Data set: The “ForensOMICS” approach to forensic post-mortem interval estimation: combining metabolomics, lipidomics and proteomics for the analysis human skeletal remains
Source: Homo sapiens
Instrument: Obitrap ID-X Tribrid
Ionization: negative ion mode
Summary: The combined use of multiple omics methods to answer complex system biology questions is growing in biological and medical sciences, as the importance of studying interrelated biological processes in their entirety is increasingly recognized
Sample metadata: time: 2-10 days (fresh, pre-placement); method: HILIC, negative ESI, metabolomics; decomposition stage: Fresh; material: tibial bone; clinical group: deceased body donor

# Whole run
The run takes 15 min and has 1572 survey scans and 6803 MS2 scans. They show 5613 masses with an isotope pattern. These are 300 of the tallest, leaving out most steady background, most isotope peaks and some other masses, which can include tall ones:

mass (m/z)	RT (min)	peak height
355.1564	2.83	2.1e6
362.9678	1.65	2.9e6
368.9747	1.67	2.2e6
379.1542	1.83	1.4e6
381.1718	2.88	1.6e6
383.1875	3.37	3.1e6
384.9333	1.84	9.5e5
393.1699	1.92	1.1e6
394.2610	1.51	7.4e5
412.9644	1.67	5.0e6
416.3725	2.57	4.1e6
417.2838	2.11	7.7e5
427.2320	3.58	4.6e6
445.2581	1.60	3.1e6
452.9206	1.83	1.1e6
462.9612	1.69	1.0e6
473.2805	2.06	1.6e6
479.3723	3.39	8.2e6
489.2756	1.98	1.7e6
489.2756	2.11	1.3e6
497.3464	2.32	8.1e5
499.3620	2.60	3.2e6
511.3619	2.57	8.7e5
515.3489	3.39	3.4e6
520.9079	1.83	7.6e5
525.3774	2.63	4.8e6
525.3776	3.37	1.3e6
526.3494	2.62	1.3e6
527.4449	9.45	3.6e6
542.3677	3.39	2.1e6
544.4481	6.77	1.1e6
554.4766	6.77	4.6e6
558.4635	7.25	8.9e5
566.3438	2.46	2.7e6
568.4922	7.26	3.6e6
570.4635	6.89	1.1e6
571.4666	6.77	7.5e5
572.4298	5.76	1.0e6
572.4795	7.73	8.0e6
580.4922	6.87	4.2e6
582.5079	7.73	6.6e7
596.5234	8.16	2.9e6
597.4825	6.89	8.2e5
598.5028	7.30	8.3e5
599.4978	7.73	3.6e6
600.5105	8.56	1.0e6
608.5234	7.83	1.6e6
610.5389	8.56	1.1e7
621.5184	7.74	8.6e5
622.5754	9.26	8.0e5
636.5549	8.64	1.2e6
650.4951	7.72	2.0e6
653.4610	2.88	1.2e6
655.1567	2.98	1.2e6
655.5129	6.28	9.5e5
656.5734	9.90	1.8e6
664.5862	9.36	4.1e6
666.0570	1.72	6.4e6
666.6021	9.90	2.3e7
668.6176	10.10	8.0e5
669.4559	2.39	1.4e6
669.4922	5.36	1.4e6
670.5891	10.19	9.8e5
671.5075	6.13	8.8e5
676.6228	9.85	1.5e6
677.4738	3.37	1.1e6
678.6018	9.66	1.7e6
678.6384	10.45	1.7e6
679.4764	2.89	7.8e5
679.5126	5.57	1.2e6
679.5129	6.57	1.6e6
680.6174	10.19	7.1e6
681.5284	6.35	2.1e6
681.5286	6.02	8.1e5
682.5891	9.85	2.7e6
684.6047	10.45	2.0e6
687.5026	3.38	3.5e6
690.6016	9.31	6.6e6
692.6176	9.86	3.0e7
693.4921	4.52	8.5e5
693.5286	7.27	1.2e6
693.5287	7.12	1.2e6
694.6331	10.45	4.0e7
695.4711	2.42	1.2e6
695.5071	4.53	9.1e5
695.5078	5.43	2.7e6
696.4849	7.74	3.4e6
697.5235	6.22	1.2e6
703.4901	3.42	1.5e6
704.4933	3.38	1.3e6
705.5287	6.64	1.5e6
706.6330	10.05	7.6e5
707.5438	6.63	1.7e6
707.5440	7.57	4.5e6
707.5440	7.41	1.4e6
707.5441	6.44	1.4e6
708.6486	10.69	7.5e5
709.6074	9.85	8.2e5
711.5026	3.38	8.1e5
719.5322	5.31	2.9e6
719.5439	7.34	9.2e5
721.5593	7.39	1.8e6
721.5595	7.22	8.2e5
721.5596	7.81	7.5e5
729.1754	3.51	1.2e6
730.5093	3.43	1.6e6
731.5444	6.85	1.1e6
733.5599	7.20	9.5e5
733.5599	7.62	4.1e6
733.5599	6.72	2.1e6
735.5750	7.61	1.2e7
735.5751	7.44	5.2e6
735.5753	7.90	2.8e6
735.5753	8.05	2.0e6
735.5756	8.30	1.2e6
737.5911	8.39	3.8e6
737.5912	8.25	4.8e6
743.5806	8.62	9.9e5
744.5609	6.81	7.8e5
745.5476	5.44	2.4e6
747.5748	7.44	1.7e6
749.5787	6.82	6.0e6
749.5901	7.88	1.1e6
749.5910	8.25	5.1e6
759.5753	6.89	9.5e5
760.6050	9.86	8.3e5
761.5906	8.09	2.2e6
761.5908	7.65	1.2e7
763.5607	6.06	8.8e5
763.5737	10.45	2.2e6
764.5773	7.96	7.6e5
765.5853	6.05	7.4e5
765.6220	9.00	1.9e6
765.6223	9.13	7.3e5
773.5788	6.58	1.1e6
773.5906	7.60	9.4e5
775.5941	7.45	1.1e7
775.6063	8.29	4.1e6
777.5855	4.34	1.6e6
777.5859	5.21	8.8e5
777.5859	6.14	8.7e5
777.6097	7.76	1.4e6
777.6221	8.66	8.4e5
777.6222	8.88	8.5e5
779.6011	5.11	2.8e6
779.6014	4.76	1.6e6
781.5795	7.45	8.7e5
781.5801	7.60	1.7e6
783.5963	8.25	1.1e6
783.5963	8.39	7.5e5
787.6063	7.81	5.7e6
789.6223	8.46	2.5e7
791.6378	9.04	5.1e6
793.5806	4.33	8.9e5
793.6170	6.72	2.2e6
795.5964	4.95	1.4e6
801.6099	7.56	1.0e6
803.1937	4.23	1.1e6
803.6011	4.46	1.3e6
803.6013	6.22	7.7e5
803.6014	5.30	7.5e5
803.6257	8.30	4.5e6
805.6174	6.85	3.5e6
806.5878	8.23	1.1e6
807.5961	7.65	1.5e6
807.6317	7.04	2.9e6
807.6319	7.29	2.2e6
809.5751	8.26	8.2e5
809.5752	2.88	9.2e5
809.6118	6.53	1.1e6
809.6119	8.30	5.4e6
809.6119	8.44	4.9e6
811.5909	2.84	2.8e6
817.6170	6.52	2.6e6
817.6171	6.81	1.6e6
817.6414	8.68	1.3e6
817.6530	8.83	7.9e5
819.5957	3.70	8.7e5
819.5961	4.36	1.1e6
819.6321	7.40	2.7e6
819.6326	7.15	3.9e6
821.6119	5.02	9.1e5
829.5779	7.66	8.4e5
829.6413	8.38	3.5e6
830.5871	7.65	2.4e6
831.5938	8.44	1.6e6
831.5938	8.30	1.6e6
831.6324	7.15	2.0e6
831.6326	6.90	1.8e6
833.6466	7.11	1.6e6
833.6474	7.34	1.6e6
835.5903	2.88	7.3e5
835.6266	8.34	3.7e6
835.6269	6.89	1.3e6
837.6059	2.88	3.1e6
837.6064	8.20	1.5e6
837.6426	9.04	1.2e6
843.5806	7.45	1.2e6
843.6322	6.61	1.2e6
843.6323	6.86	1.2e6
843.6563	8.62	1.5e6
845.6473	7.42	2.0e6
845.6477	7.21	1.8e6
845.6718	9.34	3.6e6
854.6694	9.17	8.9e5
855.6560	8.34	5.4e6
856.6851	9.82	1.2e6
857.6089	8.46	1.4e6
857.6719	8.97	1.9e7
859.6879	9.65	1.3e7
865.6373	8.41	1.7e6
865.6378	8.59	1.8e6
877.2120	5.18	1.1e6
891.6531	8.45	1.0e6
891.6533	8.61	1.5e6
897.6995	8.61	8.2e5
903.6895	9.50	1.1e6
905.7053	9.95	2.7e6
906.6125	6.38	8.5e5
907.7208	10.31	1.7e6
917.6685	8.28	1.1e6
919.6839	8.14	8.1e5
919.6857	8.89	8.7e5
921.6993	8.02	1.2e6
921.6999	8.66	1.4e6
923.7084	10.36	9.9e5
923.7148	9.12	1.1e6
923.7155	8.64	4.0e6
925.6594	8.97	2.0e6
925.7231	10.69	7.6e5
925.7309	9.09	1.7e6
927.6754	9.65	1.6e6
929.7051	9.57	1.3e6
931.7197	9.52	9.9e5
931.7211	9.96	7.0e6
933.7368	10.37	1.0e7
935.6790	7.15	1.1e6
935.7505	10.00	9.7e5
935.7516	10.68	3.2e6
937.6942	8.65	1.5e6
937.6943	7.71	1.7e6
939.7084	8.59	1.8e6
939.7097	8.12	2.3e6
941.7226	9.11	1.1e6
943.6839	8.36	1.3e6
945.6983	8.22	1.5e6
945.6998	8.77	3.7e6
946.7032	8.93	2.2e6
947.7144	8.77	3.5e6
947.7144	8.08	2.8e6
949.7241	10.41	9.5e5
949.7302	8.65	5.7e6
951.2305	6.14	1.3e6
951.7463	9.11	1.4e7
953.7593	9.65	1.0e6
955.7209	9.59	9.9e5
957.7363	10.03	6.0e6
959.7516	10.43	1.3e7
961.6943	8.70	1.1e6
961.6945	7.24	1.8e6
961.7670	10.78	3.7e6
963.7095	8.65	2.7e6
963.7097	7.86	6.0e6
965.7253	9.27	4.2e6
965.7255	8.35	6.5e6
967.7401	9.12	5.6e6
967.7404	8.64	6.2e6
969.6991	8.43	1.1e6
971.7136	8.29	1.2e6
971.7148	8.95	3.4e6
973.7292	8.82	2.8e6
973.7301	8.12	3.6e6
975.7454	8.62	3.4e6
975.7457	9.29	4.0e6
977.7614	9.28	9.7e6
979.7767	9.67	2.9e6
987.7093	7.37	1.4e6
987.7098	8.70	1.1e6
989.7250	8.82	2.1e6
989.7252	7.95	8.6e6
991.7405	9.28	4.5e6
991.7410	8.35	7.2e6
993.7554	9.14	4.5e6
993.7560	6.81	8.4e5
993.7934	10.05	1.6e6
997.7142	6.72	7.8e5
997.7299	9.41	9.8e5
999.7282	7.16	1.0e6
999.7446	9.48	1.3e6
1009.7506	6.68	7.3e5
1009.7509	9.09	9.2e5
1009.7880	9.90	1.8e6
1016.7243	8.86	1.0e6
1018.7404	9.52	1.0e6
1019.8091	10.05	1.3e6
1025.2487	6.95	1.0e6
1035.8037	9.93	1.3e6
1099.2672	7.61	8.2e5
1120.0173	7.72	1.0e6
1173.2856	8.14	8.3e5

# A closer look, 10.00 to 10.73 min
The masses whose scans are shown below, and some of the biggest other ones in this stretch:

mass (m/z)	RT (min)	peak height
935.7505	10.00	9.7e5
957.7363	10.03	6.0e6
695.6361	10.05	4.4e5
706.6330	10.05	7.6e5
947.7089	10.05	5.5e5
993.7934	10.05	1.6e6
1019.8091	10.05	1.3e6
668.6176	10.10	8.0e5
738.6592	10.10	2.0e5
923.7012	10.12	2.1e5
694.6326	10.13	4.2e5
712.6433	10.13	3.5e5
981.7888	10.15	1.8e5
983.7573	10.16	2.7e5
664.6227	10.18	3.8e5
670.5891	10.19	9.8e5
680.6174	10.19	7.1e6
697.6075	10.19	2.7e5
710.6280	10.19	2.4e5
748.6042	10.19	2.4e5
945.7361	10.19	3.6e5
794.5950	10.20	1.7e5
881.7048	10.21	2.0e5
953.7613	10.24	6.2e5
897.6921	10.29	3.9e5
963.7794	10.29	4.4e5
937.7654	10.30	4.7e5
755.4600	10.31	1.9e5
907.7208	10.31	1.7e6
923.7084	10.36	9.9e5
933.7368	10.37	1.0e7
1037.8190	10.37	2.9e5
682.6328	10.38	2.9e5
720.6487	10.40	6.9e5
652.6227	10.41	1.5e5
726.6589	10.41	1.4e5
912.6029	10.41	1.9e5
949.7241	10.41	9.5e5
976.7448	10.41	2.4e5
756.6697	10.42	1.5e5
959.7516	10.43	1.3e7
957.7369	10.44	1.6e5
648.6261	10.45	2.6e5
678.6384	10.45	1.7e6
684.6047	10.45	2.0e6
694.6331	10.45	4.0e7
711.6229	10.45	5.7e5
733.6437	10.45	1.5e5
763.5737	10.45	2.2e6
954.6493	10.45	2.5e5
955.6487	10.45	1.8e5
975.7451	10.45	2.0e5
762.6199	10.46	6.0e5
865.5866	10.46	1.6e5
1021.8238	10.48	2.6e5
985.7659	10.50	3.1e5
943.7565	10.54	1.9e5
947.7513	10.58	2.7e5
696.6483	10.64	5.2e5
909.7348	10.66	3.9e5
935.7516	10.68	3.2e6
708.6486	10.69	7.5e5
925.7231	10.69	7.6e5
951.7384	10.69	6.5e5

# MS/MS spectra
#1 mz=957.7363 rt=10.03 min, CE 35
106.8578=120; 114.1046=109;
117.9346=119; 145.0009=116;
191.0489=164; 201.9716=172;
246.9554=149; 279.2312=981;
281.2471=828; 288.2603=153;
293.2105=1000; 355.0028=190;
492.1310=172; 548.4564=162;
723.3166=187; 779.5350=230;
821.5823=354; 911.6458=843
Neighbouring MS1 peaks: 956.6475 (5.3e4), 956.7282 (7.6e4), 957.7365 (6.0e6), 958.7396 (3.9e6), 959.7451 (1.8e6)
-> Tentative composition C58H101O10-.
Fragment ions:
- 279.2312: C18H31O2-
- 281.2471: C18H33O2-
- 293.2105: C18H29O3-

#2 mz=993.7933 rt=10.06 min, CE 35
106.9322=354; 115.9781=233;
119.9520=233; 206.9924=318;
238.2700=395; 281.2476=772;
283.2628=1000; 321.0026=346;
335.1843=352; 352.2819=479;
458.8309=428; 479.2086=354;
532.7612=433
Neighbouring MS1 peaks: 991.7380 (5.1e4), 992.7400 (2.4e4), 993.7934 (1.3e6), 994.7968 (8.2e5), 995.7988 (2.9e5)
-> Tentative composition C66H105O6-. This scan alone may not settle the call. Some main peaks are unassigned, so the spectrum may be mixed.

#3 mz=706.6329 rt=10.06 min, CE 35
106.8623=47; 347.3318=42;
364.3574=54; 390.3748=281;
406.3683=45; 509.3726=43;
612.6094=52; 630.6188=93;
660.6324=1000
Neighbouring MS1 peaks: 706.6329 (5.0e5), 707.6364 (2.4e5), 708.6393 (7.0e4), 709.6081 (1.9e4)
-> Tentatively the lipid Cer 43:2;O2 (C43H83NO3, [M+HCOO]-).
Fragment ions:
- 347.3318: C24H43O-
- 364.3574: C24H46NO-
- 390.3748: C26H48NO-
- 406.3683: C26H48NO2-
- 612.6094: C42H78NO- loss of C2H6O4
- 630.6188: C42H80NO2- loss of C2H4O3
- 660.6324: C43H82NO3- loss of CH2O2

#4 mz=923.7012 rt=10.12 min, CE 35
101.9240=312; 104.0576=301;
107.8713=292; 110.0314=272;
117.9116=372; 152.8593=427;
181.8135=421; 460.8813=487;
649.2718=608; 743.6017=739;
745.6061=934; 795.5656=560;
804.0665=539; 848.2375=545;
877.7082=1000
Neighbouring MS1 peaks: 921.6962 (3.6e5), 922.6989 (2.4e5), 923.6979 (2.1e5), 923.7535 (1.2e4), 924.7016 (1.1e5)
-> Tentative composition C61H93O6-. The selected precursor is its M+2 isotope peak.

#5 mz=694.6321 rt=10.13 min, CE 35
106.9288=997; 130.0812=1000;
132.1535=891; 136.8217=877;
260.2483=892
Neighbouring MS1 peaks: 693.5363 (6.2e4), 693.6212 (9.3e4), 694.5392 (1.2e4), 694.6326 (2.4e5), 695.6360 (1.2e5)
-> The ion is C43H84NO5-. This scan alone may not settle the call. Some main peaks are unassigned, so the spectrum may be mixed.

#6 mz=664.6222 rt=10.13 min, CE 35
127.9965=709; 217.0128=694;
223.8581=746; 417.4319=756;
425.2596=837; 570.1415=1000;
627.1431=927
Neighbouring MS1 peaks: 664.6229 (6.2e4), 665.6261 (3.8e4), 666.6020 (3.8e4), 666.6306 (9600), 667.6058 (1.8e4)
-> Tentative composition C42H82NO4-. Another ion of the same compound would help confirm this. Some main peaks are unassigned, so the spectrum may be mixed.

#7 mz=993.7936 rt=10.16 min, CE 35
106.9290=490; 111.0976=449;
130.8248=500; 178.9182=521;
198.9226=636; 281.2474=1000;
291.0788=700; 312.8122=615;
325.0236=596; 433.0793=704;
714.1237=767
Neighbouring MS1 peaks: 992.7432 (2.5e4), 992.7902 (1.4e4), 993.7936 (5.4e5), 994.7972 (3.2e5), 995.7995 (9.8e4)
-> Tentative composition C66H105O6-.

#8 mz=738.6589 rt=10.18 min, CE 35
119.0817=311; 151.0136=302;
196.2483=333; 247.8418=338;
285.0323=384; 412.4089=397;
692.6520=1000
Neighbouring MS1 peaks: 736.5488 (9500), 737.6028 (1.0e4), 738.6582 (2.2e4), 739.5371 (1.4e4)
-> Tentative composition C45H88NO6-.

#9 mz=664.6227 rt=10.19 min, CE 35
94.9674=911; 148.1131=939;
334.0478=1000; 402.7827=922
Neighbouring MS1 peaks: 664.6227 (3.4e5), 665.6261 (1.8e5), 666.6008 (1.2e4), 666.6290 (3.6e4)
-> Tentative composition C42H82NO4-. Another ion of the same compound would help confirm this.

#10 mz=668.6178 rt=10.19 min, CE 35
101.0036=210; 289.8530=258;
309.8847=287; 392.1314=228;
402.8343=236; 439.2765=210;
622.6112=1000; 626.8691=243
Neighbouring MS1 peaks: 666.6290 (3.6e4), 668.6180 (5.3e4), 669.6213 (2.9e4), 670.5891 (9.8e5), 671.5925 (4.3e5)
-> Tentative composition C41H82NO5-. Some main peaks are unassigned, so the spectrum may be mixed.

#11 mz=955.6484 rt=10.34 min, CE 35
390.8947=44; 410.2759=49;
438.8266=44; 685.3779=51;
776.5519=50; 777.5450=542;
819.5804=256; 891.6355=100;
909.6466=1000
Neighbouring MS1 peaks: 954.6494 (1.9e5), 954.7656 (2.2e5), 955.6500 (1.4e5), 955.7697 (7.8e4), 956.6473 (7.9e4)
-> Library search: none. No formula scored well. Neutral losses: CH2O2 to 909.6466, CH2O2 + H2O to 891.6355.

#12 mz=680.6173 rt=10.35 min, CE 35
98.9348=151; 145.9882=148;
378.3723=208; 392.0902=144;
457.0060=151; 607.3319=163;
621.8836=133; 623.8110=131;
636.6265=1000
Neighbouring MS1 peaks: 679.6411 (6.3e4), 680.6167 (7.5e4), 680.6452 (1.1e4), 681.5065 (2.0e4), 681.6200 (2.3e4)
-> Tentative composition C42H82NO5-.
Fragment ions:
- 378.3723: C25H48NO-
- 636.6265: C41H82NO3- loss of CO2

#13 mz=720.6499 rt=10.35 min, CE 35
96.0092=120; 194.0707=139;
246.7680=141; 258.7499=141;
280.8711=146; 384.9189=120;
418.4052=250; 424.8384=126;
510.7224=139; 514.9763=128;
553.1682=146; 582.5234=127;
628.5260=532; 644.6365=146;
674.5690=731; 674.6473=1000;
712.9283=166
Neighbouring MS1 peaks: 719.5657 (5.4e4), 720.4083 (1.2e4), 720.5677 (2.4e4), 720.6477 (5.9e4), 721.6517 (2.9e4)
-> The ion is C45H86NO5-. Some main peaks are unassigned, so the spectrum may be mixed.

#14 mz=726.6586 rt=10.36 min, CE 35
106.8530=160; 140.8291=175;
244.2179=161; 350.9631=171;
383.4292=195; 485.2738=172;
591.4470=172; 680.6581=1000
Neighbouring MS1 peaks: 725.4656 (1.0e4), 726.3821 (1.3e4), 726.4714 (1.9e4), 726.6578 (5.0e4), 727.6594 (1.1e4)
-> Tentatively the lipid Cer 43:0;O3 (C43H87NO4, [M+HCOO]-).
Fragment ions:
- 680.6581: C43H86NO4- loss of CH2O2

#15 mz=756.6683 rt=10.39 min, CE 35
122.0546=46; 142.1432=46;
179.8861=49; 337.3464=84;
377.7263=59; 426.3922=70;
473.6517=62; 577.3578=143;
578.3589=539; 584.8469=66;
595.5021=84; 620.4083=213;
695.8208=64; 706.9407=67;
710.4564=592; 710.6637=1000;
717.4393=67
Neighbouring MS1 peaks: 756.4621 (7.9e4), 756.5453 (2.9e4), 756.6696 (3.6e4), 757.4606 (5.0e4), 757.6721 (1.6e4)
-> The ion is C45H90NO7-. This scan alone may not settle the call. Some main peaks are unassigned, so the spectrum may be mixed. The spectrum may be mixed.

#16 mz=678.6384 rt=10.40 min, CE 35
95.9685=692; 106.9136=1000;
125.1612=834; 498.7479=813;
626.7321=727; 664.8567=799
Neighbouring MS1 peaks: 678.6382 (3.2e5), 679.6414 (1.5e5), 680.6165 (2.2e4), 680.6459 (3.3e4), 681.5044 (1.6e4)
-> Reads as inorganic or metal-containing ion.

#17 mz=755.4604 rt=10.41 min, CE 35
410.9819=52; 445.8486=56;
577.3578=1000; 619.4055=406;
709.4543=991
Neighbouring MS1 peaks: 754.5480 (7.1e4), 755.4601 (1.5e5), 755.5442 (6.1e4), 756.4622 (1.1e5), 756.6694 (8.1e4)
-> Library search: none. Formula candidates: C37H73O11P2-, score 0.45; C38H73ClO10P-, score 0.15. Neutral losses: CH2O2 to 709.4543.

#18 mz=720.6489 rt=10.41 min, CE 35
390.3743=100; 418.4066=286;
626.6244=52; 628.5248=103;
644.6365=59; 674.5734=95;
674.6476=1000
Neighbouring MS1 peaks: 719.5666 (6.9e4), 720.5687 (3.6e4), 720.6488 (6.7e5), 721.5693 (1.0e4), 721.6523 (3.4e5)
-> The ion is C45H86NO5-.
Fragment ions:
- 390.3743: C26H48NO-
- 418.4066: C28H52NO-
- 626.6244: C43H80NO- loss of C2H6O4
- 644.6365: C43H82NO2- loss of C2H4O3
- 674.6476: C44H84NO3- loss of CH2O2

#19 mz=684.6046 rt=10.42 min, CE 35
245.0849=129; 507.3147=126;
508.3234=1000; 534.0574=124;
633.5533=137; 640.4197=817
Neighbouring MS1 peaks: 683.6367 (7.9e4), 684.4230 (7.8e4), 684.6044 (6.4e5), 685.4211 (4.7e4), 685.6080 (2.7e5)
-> The ion is C42H83ClNO3-. Another ion of the same compound would help confirm this. Some main peaks are unassigned, so the spectrum may be mixed.

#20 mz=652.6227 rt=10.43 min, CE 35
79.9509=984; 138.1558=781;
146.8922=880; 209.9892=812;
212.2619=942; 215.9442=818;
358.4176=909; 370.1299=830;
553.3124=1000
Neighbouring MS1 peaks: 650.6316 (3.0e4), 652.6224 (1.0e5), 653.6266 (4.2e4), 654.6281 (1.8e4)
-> Tentative composition C41H82NO4-. Another ion of the same compound would help confirm this. Some main peaks are unassigned, so the spectrum may be mixed.

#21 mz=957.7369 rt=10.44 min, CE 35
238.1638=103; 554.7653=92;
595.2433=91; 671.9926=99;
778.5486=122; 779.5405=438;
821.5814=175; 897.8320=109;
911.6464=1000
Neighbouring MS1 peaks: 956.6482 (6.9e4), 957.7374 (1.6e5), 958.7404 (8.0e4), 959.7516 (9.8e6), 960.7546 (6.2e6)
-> Tentative composition C56H100F3O8-. Another ion of the same compound would help confirm this. Some main peaks are unassigned, so the spectrum may be mixed.

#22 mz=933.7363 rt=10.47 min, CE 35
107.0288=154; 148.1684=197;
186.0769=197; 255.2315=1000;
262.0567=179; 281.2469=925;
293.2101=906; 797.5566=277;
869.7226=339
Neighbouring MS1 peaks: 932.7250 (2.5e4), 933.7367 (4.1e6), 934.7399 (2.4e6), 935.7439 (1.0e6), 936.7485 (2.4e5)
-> Tentative composition C56H101O10-.
Fragment ions:
- 255.2315: C16H31O2-
- 281.2469: C18H33O2-
- 293.2101: C18H29O3-
- 869.7226: C55H97O7- loss of CH2O2 + H2O

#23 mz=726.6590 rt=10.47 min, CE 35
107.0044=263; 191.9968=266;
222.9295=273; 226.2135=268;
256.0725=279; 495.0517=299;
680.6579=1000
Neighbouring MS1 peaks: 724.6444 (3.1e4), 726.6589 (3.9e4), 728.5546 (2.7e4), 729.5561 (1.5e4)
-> Likely the lipid Cer 43:0;O3 (C43H87NO4, [M+HCOO]-). Some main peaks are unassigned, so the spectrum may be mixed.

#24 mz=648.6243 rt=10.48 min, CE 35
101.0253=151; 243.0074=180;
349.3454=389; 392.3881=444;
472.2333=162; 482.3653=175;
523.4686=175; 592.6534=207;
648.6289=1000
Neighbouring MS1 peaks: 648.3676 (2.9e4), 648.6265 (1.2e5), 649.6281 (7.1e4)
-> Elutes with scan 19, and the two masses fit one molecule, C42H83NO3, as [M+Cl]- there and [M-H]- here. That would make the ion C42H82NO3-.
Fragment ions:
- 101.0253: C4H5O3-
- 349.3454: C24H45O-
- 392.3881: C26H50NO-
- 648.6289: precursor

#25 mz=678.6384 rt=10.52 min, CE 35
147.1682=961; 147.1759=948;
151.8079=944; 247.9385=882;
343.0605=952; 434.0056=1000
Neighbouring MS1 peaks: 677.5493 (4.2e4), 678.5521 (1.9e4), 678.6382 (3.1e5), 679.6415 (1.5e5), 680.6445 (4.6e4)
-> Tentative composition C43H84NO4-. This scan alone may not settle the call.

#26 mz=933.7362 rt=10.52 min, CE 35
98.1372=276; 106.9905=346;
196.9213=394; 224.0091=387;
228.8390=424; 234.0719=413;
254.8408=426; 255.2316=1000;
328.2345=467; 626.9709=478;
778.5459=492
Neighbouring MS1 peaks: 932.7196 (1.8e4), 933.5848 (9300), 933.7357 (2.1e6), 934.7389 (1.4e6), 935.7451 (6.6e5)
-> Tentative composition C56H101O10-. This scan alone may not settle the call. Some main peaks are unassigned, so the spectrum may be mixed.

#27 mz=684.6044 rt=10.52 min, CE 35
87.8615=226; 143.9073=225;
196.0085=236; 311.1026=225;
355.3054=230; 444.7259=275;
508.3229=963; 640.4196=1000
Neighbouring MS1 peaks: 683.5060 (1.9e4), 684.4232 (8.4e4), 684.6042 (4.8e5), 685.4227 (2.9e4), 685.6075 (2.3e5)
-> Elutes with scan 24, and together they fit one molecule, C42H83NO3, as [M-H]- there and [M+Cl]- here. That would make the ion C42H83ClNO3-.

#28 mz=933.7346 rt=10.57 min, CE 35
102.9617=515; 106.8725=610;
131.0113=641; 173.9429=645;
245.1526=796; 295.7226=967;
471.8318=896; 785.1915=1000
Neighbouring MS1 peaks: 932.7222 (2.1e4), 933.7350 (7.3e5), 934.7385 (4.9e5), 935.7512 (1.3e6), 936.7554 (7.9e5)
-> Tentative composition C56H101O10-. This scan alone may not settle the call. Some main peaks are unassigned, so the spectrum may be mixed.

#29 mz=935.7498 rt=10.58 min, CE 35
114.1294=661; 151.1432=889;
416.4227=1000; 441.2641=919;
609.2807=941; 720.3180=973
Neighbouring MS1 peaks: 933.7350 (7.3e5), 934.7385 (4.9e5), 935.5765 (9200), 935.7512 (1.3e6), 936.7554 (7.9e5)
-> Tentative composition C56H103O10-. Another ion of the same compound would help confirm this. Some main peaks are unassigned, so the spectrum may be mixed.

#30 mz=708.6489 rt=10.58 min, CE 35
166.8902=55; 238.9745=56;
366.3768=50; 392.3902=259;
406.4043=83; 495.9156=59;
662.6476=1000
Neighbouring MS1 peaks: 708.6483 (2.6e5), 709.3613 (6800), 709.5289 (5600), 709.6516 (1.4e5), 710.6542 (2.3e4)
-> Ion C44H86NO5-, likely [M+CH3COO]- of C42H83NO3; structure open. This scan alone may not settle the call.
Fragment ions:
- 392.3902: C26H50NO-
- 406.4043: C27H52NO-
- 662.6476: C43H84NO3- loss of CH2O2

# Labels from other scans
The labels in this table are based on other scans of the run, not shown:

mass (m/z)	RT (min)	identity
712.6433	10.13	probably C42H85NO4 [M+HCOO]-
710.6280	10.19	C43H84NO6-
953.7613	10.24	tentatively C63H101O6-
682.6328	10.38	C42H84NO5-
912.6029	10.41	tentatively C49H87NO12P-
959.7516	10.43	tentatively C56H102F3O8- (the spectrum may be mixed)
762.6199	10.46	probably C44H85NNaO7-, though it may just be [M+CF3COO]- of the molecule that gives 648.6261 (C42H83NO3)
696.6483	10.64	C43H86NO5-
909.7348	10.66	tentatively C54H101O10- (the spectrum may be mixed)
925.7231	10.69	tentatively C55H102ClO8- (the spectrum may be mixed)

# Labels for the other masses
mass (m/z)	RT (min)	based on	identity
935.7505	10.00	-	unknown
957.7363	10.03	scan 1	tentatively C58H101O10-
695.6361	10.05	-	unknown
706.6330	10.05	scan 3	tentatively Cer 43:2;O2, C43H83NO3 [M+HCOO]-
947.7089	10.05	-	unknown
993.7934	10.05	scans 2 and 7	tentatively C66H105O6- (the spectrum may be mixed)
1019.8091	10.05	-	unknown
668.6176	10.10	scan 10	tentatively C41H82NO5- (the spectrum may be mixed)
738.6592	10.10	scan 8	tentatively C45H88NO6-
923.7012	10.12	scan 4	perhaps an isotope peak of C61H93O6-
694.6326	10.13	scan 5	probably C43H84NO5- (the spectrum may be mixed)
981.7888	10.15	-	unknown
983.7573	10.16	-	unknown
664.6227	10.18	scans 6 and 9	tentatively C42H82NO4- (the spectrum may be mixed)
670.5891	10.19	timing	probably [M+Cl]- of the molecule that gives 680.6174 (tentatively C41H81NO3)
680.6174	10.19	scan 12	tentatively C42H82NO5-, which with 670.5891, 697.6075 and 748.6042 fits [M+HCOO]- of C41H81NO3
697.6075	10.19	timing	probably [M+NO3]- of the molecule that gives 680.6174 (tentatively C41H81NO3)
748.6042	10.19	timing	probably [M+HCOO+HCOONa]- of the molecule that gives 680.6174 (tentatively C41H81NO3)
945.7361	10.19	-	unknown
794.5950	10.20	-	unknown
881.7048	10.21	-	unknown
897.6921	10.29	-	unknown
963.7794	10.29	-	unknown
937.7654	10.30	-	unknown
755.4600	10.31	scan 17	unknown
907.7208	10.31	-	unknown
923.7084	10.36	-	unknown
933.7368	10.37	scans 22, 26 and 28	tentatively C56H101O10-
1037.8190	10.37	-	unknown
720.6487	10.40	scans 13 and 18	probably C45H86NO5- (the spectrum may be mixed)
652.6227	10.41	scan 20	tentatively C41H82NO4- (the spectrum may be mixed)
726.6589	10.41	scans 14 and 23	likely Cer 43:0;O3, C43H87NO4 [M+HCOO]- (the spectrum may be mixed)
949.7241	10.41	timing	probably [M+Cl]- of the molecule that gives 959.7516 (tentatively C55H101F3O6)
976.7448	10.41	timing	probably [M+NO3]- of the molecule that gives 959.7516 (tentatively C55H101F3O6)
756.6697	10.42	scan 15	probably C45H90NO7- (the spectrum may be mixed)
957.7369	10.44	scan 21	tentatively C56H100F3O8- (the spectrum may be mixed)
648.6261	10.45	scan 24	probably C42H83NO3 [M-H]-
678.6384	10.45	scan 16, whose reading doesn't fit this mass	unknown
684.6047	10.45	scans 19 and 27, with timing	probably [M+Cl]- of the molecule that gives 648.6261 (C42H83NO3)
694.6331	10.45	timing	probably [M+HCOO]- of the molecule that gives 648.6261 (C42H83NO3)
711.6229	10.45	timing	probably [M+NO3]- of the molecule that gives 648.6261 (C42H83NO3)
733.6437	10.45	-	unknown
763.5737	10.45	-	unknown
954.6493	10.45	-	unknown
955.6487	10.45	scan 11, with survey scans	probably an isotope peak of 954.6493
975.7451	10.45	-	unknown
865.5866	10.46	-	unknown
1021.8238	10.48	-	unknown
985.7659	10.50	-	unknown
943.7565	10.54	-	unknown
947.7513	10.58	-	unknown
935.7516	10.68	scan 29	tentatively C56H103O10- (the spectrum may be mixed)
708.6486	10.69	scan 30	probably C42H83NO3 [M+CH3COO]-
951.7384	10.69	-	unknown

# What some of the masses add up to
- At 10.19 min, 4 masses probably come from one molecule, C41H81NO3: 680.6174 [M+HCOO]-, 670.5891 [M+Cl]-, 697.6075 [M+NO3]- and 748.6042 [M+HCOO+HCOONa]-.
- At 10.43 min, 3 masses probably come from one molecule, C55H101F3O6: 959.7516 [M+HCOO]-, 949.7241 [M+Cl]- and 976.7448 [M+NO3]-.
- At 10.45 min, 4 masses probably come from one molecule, C42H83NO3: 648.6261 [M-H]-, 694.6331 [M+HCOO]-, 684.6047 [M+Cl]- and 711.6229 [M+NO3]-.